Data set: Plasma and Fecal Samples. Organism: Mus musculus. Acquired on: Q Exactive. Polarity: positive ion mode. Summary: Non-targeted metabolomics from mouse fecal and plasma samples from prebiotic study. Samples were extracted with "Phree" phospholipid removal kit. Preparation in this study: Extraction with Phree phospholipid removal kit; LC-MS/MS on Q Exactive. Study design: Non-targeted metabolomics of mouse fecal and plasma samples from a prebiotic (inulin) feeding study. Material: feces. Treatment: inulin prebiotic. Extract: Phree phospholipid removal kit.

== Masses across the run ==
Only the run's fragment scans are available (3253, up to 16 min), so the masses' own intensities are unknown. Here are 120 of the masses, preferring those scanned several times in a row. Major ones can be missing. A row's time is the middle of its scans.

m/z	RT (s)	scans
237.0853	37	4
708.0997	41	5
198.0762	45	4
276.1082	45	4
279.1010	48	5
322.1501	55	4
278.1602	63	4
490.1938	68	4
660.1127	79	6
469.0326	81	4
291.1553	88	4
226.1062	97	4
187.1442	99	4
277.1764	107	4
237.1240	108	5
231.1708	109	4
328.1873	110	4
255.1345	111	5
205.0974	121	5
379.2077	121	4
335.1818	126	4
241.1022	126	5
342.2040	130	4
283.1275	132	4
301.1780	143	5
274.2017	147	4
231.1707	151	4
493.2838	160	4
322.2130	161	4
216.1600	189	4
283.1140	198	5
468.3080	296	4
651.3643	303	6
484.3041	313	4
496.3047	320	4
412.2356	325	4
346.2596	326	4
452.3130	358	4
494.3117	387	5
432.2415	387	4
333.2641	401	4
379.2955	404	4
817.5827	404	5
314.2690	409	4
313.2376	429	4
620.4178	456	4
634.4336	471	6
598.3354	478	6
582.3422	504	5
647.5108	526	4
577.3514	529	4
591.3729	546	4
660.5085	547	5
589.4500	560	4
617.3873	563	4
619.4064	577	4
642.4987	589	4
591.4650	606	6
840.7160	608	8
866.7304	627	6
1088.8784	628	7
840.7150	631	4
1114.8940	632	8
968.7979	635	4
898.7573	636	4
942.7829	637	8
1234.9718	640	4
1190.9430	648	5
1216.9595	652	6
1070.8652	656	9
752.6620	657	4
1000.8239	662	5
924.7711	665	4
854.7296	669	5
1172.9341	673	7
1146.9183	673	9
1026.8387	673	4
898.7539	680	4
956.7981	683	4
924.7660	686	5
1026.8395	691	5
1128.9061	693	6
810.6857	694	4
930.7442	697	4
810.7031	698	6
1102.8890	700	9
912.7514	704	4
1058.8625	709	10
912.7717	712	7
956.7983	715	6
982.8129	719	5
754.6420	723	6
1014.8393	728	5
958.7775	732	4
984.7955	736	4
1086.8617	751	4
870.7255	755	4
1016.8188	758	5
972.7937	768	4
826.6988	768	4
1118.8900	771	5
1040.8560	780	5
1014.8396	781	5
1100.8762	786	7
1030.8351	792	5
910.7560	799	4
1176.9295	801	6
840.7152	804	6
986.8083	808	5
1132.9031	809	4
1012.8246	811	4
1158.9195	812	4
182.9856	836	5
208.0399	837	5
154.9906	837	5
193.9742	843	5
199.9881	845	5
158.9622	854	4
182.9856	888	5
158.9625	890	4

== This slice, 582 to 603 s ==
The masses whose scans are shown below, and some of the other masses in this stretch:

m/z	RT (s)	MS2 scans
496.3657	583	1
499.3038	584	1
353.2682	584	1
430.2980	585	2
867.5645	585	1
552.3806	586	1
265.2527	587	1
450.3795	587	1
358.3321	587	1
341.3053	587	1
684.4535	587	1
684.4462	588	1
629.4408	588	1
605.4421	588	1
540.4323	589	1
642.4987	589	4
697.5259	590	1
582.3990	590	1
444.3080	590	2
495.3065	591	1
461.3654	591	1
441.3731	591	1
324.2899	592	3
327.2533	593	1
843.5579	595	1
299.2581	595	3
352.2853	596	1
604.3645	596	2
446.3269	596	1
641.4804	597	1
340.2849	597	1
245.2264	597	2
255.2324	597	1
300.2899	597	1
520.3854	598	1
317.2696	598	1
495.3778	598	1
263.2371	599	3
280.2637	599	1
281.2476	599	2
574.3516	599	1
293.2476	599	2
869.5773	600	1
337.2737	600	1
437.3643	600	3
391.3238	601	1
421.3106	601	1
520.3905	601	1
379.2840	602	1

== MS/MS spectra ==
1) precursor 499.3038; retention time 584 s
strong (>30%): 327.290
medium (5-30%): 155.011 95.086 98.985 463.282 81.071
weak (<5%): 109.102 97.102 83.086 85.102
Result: Tentatively the lipid LPG 17:0 (C23H47O9P, [M+H]+). Confidence 0.94.
Peak assignments:
- m/z 463.282 C23H44O7P+ (2 H2O lost)
- m/z 327.290 C20H39O3+
- m/z 155.011 C3H8O5P+
- m/z 109.102 C8H13+
- m/z 98.985 H4O4P+
- m/z 97.102 C7H13+
- m/z 95.086 C7H11+
- m/z 83.086 C6H11+
- m/z 81.071 C6H9+

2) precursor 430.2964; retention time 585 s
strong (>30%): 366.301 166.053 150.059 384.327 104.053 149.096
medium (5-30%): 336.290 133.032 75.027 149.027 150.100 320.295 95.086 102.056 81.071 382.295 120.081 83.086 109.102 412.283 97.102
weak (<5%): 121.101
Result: Small ions: 149.096 C10H13O+, 120.081 C8H10N+, 109.102 C8H13+, 102.056 C4H8NO2+, 97.102 C7H13+, 95.086 C7H11+, 83.086 C6H11+, 81.071 C6H9+. No formula scored well. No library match. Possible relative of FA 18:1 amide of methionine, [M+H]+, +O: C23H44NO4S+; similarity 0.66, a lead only.

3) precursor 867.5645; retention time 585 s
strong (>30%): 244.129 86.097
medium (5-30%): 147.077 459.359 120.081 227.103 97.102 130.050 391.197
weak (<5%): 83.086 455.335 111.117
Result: Small ions: 147.077 C5H11N2O3+, 130.050 C5H8NO3+, 120.081 C8H10N+, 97.102 C7H13+, 86.097 C5H12N+. Often a marker: 86.097 (leucine or isoleucine immonium); isomers are possible. No formula scored well. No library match.

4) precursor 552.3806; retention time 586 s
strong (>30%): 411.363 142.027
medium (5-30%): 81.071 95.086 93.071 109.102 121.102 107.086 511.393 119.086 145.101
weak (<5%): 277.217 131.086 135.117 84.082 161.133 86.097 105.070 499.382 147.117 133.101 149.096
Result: Losses from the precursor: C2H8NO4P to 411.363. Small ions: 145.101 C11H13+, 119.086 C9H11+, 109.102 C8H13+, 107.086 C8H11+, 95.086 C7H11+, 93.071 C7H9+, 81.071 C6H9+. Candidate ion formulas, none certain: C31H55NO5P+ 0.17. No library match.

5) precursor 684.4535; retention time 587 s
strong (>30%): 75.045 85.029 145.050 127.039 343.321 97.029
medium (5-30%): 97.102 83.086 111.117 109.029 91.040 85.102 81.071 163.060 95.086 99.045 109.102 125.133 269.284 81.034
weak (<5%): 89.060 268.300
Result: Tentative composition C33H66NO13+.
Peak assignments:
- m/z 343.321 C21H43O3+
- m/z 269.284 C18H37O+
- m/z 268.300 C18H38N+
- m/z 163.060 C6H11O5+
- m/z 145.050 C6H9O4+
- m/z 127.039 C6H7O3+
- m/z 125.133 C9H17+
- m/z 111.117 C8H15+
- m/z 109.102 C8H13+
- m/z 109.029 C6H5O2+
- m/z 99.045 C5H7O2+
- m/z 97.102 C7H13+
- m/z 97.029 C5H5O2+
- m/z 95.086 C7H11+
- m/z 91.040 C3H7O3+
- m/z 89.060 C4H9O2+
- m/z 85.102 C6H13+
- m/z 85.029 C4H5O2+
- m/z 83.086 C6H11+
- m/z 81.071 C6H9+
- m/z 81.034 C5H5O+
- m/z 75.045 C3H7O2+

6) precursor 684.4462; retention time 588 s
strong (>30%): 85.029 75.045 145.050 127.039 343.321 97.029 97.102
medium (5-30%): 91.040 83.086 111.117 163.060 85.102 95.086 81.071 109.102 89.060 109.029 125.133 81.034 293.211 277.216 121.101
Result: Small ions: 127.039 C6H7O3+, 125.133 C9H17+, 111.117 C8H15+, 109.102 C8H13+, 109.029 C6H5O2+, 97.102 C7H13+, 97.029 C5H5O2+, 95.086 C7H11+, 91.040 C3H7O3+, 89.060 C4H9O2+, 85.102 C6H13+, 85.029 C4H5O2+, 83.086 C6H11+, 81.071 C6H9+, 81.034 C5H5O+, 75.045 C3H7O2+. Candidate ion formulas, none certain: C40H62NO8+ 0.28; C33H67NO11P+ 0.19. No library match.

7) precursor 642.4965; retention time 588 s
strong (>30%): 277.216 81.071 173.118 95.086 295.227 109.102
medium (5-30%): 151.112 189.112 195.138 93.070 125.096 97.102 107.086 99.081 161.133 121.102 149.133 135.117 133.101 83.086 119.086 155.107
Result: Small ions: 161.133 C12H17+, 155.107 C9H15O2+, 149.133 C11H17+, 135.117 C10H15+, 133.101 C10H13+, 125.096 C8H13O+, 119.086 C9H11+, 109.102 C8H13+, 107.086 C8H11+, 99.081 C6H11O+, 97.102 C7H13+, 95.086 C7H11+, 93.070 C7H9+, 83.086 C6H11+, 81.071 C6H9+. Candidate ion formulas, none certain: C36H68NO8+ 0.27. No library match.

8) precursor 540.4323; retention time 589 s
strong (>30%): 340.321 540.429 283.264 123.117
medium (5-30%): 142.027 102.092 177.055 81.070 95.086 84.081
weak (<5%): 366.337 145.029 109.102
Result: Small ions: 123.117 C9H15+, 102.092 C5H12NO+, 95.086 C7H11+, 84.081 C5H10N+, 81.070 C6H9+. No formula scored well. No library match.

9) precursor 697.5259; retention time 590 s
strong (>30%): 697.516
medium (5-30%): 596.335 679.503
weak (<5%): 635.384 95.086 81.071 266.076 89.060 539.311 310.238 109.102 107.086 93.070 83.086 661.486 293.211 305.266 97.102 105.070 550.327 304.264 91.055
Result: Small ions: 109.102 C8H13+, 107.086 C8H11+, 105.070 C8H9+, 97.102 C7H13+, 95.086 C7H11+, 93.070 C7H9+, 91.055 C7H7+, 89.060 C4H9O2+, 83.086 C6H11+, 81.071 C6H9+. No formula scored well. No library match.

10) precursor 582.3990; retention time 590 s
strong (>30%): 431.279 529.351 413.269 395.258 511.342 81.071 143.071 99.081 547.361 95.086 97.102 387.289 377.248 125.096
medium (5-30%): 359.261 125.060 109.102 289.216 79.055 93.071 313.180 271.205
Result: Small ions: 143.071 C7H11O3+, 125.096 C8H13O+, 125.060 C7H9O2+, 109.102 C8H13+, 99.081 C6H11O+, 97.102 C7H13+, 95.086 C7H11+, 93.071 C7H9+, 81.071 C6H9+, 79.055 C6H7+. No formula scored well. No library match.

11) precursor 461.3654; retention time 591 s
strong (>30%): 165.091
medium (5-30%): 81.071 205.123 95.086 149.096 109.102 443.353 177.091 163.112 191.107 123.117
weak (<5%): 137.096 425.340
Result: [M+H]+ of C29H48O4; a weak lead is 13'-carboxy-alpha-tocopherol, Cc1c(C)c2c(c(C)c1O)CCC(C)(CCCC(C)CCCC(C)CCCC(C)C(=O)O)O2 or something close to it. Confidence 0.56. Class: Prenol lipids.
Peak assignments:
- m/z 443.353 C29H47O3+ (H2O lost)
- m/z 205.123 C13H17O2+
- m/z 191.107 C12H15O2+
- m/z 177.091 C11H13O2+
- m/z 165.091 C10H13O2+
- m/z 163.112 C11H15O+
- m/z 149.096 C10H13O+
- m/z 123.117 C9H15+
- m/z 109.102 C8H13+
- m/z 95.086 C7H11+
- m/z 81.071 C6H9+

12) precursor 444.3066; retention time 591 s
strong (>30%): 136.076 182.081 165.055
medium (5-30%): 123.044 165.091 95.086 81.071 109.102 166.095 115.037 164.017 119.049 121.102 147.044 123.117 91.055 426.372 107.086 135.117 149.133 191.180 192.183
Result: Small ions: 149.133 C11H17+, 136.076 C8H10NO+, 135.117 C10H15+, 123.117 C9H15+, 123.044 C7H7O2+, 109.102 C8H13+, 107.086 C8H11+, 95.086 C7H11+, 91.055 C7H7+, 81.071 C6H9+. Often a marker: 136.076 (tyrosine immonium); isomers are possible. No formula scored well. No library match.

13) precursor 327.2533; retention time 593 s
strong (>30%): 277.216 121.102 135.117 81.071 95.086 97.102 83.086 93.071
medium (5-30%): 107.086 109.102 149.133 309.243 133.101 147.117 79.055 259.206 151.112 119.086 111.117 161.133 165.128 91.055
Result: Ion C19H35O4+, likely [M+H]+ of C19H34O4; structure open. Confidence 0.75. Class: Fatty Acyls.
Peak assignments:
- m/z 309.243 C19H33O3+ (H2O lost)
- m/z 277.216 C18H29O2+
- m/z 259.206 C18H27O+
- m/z 165.128 C11H17O+
- m/z 161.133 C12H17+
- m/z 151.112 C10H15O+
- m/z 149.133 C11H17+
- m/z 147.117 C11H15+
- m/z 135.117 C10H15+
- m/z 133.101 C10H13+
- m/z 119.086 C9H11+
- m/z 111.117 C8H15+
- m/z 109.102 C8H13+
- m/z 107.086 C8H11+
- m/z 97.102 C7H13+
- m/z 95.086 C7H11+
- m/z 93.071 C7H9+
- m/z 91.055 C7H7+
- m/z 83.086 C6H11+
- m/z 81.071 C6H9+
- m/z 79.055 C6H7+

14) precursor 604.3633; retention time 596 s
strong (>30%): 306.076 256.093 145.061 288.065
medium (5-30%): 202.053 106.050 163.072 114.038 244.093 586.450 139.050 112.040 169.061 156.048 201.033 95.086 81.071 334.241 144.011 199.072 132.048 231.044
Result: Small ions: 169.061 C7H9N2O3+, 145.061 C5H9N2O3+, 139.050 C6H7N2O2+, 112.040 C5H6NO2+, 106.050 C3H8NO3+, 95.086 C7H11+, 81.071 C6H9+. No formula scored well. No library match.

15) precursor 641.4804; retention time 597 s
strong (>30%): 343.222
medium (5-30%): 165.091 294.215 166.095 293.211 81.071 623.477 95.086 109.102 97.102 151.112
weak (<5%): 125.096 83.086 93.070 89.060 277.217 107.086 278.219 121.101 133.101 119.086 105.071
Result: Tentative composition C33H69O11+. Another ion of the same compound would help confirm this. Some main peaks are unassigned, so the spectrum may be mixed.

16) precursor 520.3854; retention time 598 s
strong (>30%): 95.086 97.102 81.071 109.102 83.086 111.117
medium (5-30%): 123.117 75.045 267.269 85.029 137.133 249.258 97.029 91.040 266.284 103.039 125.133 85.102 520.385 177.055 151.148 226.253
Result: Candidate ion formulas, none certain: C27H54NO8+ 0.79. If C27H54NO8+: assigned ions: 267.269 C18H35O+, 266.284 C18H36N+, 249.258 C18H33+, 226.253 C15H32N+, 177.055 C10H9O3+, 151.148 C11H19+, 137.133 C10H17+, 125.133 C9H17+, 123.117 C9H15+, 111.117 C8H15+, 109.102 C8H13+, 103.039 C4H7O3+, 97.102 C7H13+, 97.029 C5H5O2+, 95.086 C7H11+, 91.040 C3H7O3+, 85.102 C6H13+, 85.029 C4H5O2+, 83.086 C6H11+, 81.071 C6H9+, 75.045 C3H7O2+. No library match.

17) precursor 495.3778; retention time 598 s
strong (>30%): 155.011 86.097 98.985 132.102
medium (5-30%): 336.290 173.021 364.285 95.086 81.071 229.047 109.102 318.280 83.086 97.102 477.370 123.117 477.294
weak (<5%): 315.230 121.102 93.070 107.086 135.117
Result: Small ions: 132.102 C6H14NO2+, 123.117 C9H15+, 109.102 C8H13+, 97.102 C7H13+, 95.086 C7H11+, 86.097 C5H12N+, 83.086 C6H11+, 81.071 C6H9+. Often a marker: 86.097 (leucine or isoleucine immonium); isomers are possible. No formula scored well. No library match.

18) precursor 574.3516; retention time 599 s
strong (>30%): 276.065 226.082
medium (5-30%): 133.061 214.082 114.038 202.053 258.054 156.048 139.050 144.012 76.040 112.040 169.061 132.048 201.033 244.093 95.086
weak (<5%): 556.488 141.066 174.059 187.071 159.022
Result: Small ions: 169.061 C7H9N2O3+, 139.050 C6H7N2O2+, 112.040 C5H6NO2+, 95.086 C7H11+, 76.040 C2H6NO2+. No formula scored well. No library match.

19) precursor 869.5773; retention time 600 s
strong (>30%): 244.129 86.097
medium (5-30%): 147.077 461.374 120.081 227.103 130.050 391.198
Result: Ion C47H77N6O9+, likely [M+H]+ of C47H76N6O9; structure open. Confidence 0.72.
Peak assignments:
- m/z 461.374 C28H49N2O3+
- m/z 244.129 C10H18N3O4+
- m/z 227.103 C10H15N2O4+
- m/z 147.077 C5H11N2O3+
- m/z 130.050 C5H8NO3+
- m/z 120.081 C8H10N+
- m/z 86.097 C5H12N+

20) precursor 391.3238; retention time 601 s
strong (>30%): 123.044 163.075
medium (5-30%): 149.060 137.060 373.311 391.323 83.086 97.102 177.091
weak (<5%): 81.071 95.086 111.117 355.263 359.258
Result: Ion C25H43O3+, likely [M+H]+ of C25H42O3; structure open. Confidence 0.72.
Peak assignments:
- m/z 391.323 C25H43O3+ precursor
- m/z 373.311 C25H41O2+ (H2O lost)
- m/z 177.091 C11H13O2+
- m/z 163.075 C10H11O2+
- m/z 149.060 C9H9O2+
- m/z 137.060 C8H9O2+
- m/z 123.044 C7H7O2+
- m/z 97.102 C7H13+
- m/z 83.086 C6H11+
- m/z 81.071 C6H9+

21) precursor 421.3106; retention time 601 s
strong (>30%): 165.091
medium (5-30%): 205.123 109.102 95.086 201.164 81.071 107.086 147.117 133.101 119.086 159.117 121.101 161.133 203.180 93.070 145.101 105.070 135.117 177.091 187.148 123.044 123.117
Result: Tentative composition C29H41O2+. Confidence 0.76.
Peak assignments:
- m/z 205.123 C13H17O2+
- m/z 203.180 C15H23+
- m/z 201.164 C15H21+
- m/z 187.148 C14H19+
- m/z 177.091 C11H13O2+
- m/z 165.091 C10H13O2+
- m/z 161.133 C12H17+
- m/z 159.117 C12H15+
- m/z 147.117 C11H15+
- m/z 145.101 C11H13+
- m/z 135.117 C10H15+
- m/z 133.101 C10H13+
- m/z 123.117 C9H15+
- m/z 123.044 C7H7O2+
- m/z 119.086 C9H11+
- m/z 109.102 C8H13+
- m/z 107.086 C8H11+
- m/z 105.070 C8H9+
- m/z 95.086 C7H11+
- m/z 93.070 C7H9+
- m/z 81.071 C6H9+
Possible structures (probability):
- CC(C)=CCCC(C)=CC=CC(C)=CC=CC1(C)CCc2c(C)c(O)c(C)c(C)c2O1 as [M+H]+: 19%
- COc1cc(C)c(OC)c(CC=C(C)CC(O)C=C(C)CCC=C(C)C(O)CC=C(C)C)c1 as [M+H-2H2O]+ (in silico): 5%
- CC(=CCCC(C)=CCCC1(C)CCc2c(C)c(O)c(C)c(C)c2O1)CCC=C(CO)CO as [M+H-2H2O]+: 3%
- none of these: 73%

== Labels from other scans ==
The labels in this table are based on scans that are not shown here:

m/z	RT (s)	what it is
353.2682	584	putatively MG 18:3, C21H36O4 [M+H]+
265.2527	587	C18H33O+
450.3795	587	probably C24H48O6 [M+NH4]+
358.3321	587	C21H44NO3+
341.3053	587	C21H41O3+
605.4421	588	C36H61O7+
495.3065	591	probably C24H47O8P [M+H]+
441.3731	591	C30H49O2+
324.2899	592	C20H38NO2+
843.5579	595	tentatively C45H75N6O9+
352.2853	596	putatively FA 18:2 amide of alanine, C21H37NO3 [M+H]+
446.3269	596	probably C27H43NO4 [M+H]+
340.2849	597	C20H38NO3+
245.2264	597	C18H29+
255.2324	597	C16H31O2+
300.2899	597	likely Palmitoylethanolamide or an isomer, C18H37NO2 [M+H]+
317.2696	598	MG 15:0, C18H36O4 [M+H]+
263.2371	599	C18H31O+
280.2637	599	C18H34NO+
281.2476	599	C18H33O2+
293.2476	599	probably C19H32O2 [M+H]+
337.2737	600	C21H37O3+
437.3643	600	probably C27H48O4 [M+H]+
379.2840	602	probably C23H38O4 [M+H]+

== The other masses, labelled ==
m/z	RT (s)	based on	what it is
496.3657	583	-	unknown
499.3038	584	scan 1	tentatively LPG 17:0, C23H47O9P [M+H]+
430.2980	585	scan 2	unknown
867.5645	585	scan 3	unknown
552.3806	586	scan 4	unknown
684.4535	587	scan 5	tentatively C33H66NO13+
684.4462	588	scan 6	unknown
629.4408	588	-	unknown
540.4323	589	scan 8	unknown
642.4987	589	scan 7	unknown
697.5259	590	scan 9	unknown
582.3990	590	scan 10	unknown
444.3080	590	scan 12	unknown
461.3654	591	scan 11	tentatively 13'-carboxy-alpha-tocopherol or an isomer, C29H48O4 [M+H]+
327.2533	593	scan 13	probably C19H34O4 [M+H]+
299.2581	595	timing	probably [M+H-H2O]+ of the molecule that gives 317.2696 (MG 15:0)
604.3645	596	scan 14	unknown
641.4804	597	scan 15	tentatively C33H69O11+ (the spectrum may be mixed)
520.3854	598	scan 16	unknown
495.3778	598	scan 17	unknown
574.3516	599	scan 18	unknown
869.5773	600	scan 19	probably C47H76N6O9 [M+H]+
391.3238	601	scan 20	probably C25H42O3 [M+H]+
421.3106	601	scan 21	tentatively C29H41O2+
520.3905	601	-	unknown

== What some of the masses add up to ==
- At 598 s, 2 masses probably come from one molecule, MG 15:0 (C18H36O4): 317.2696 [M+H]+ and 299.2581 [M+H-H2O]+.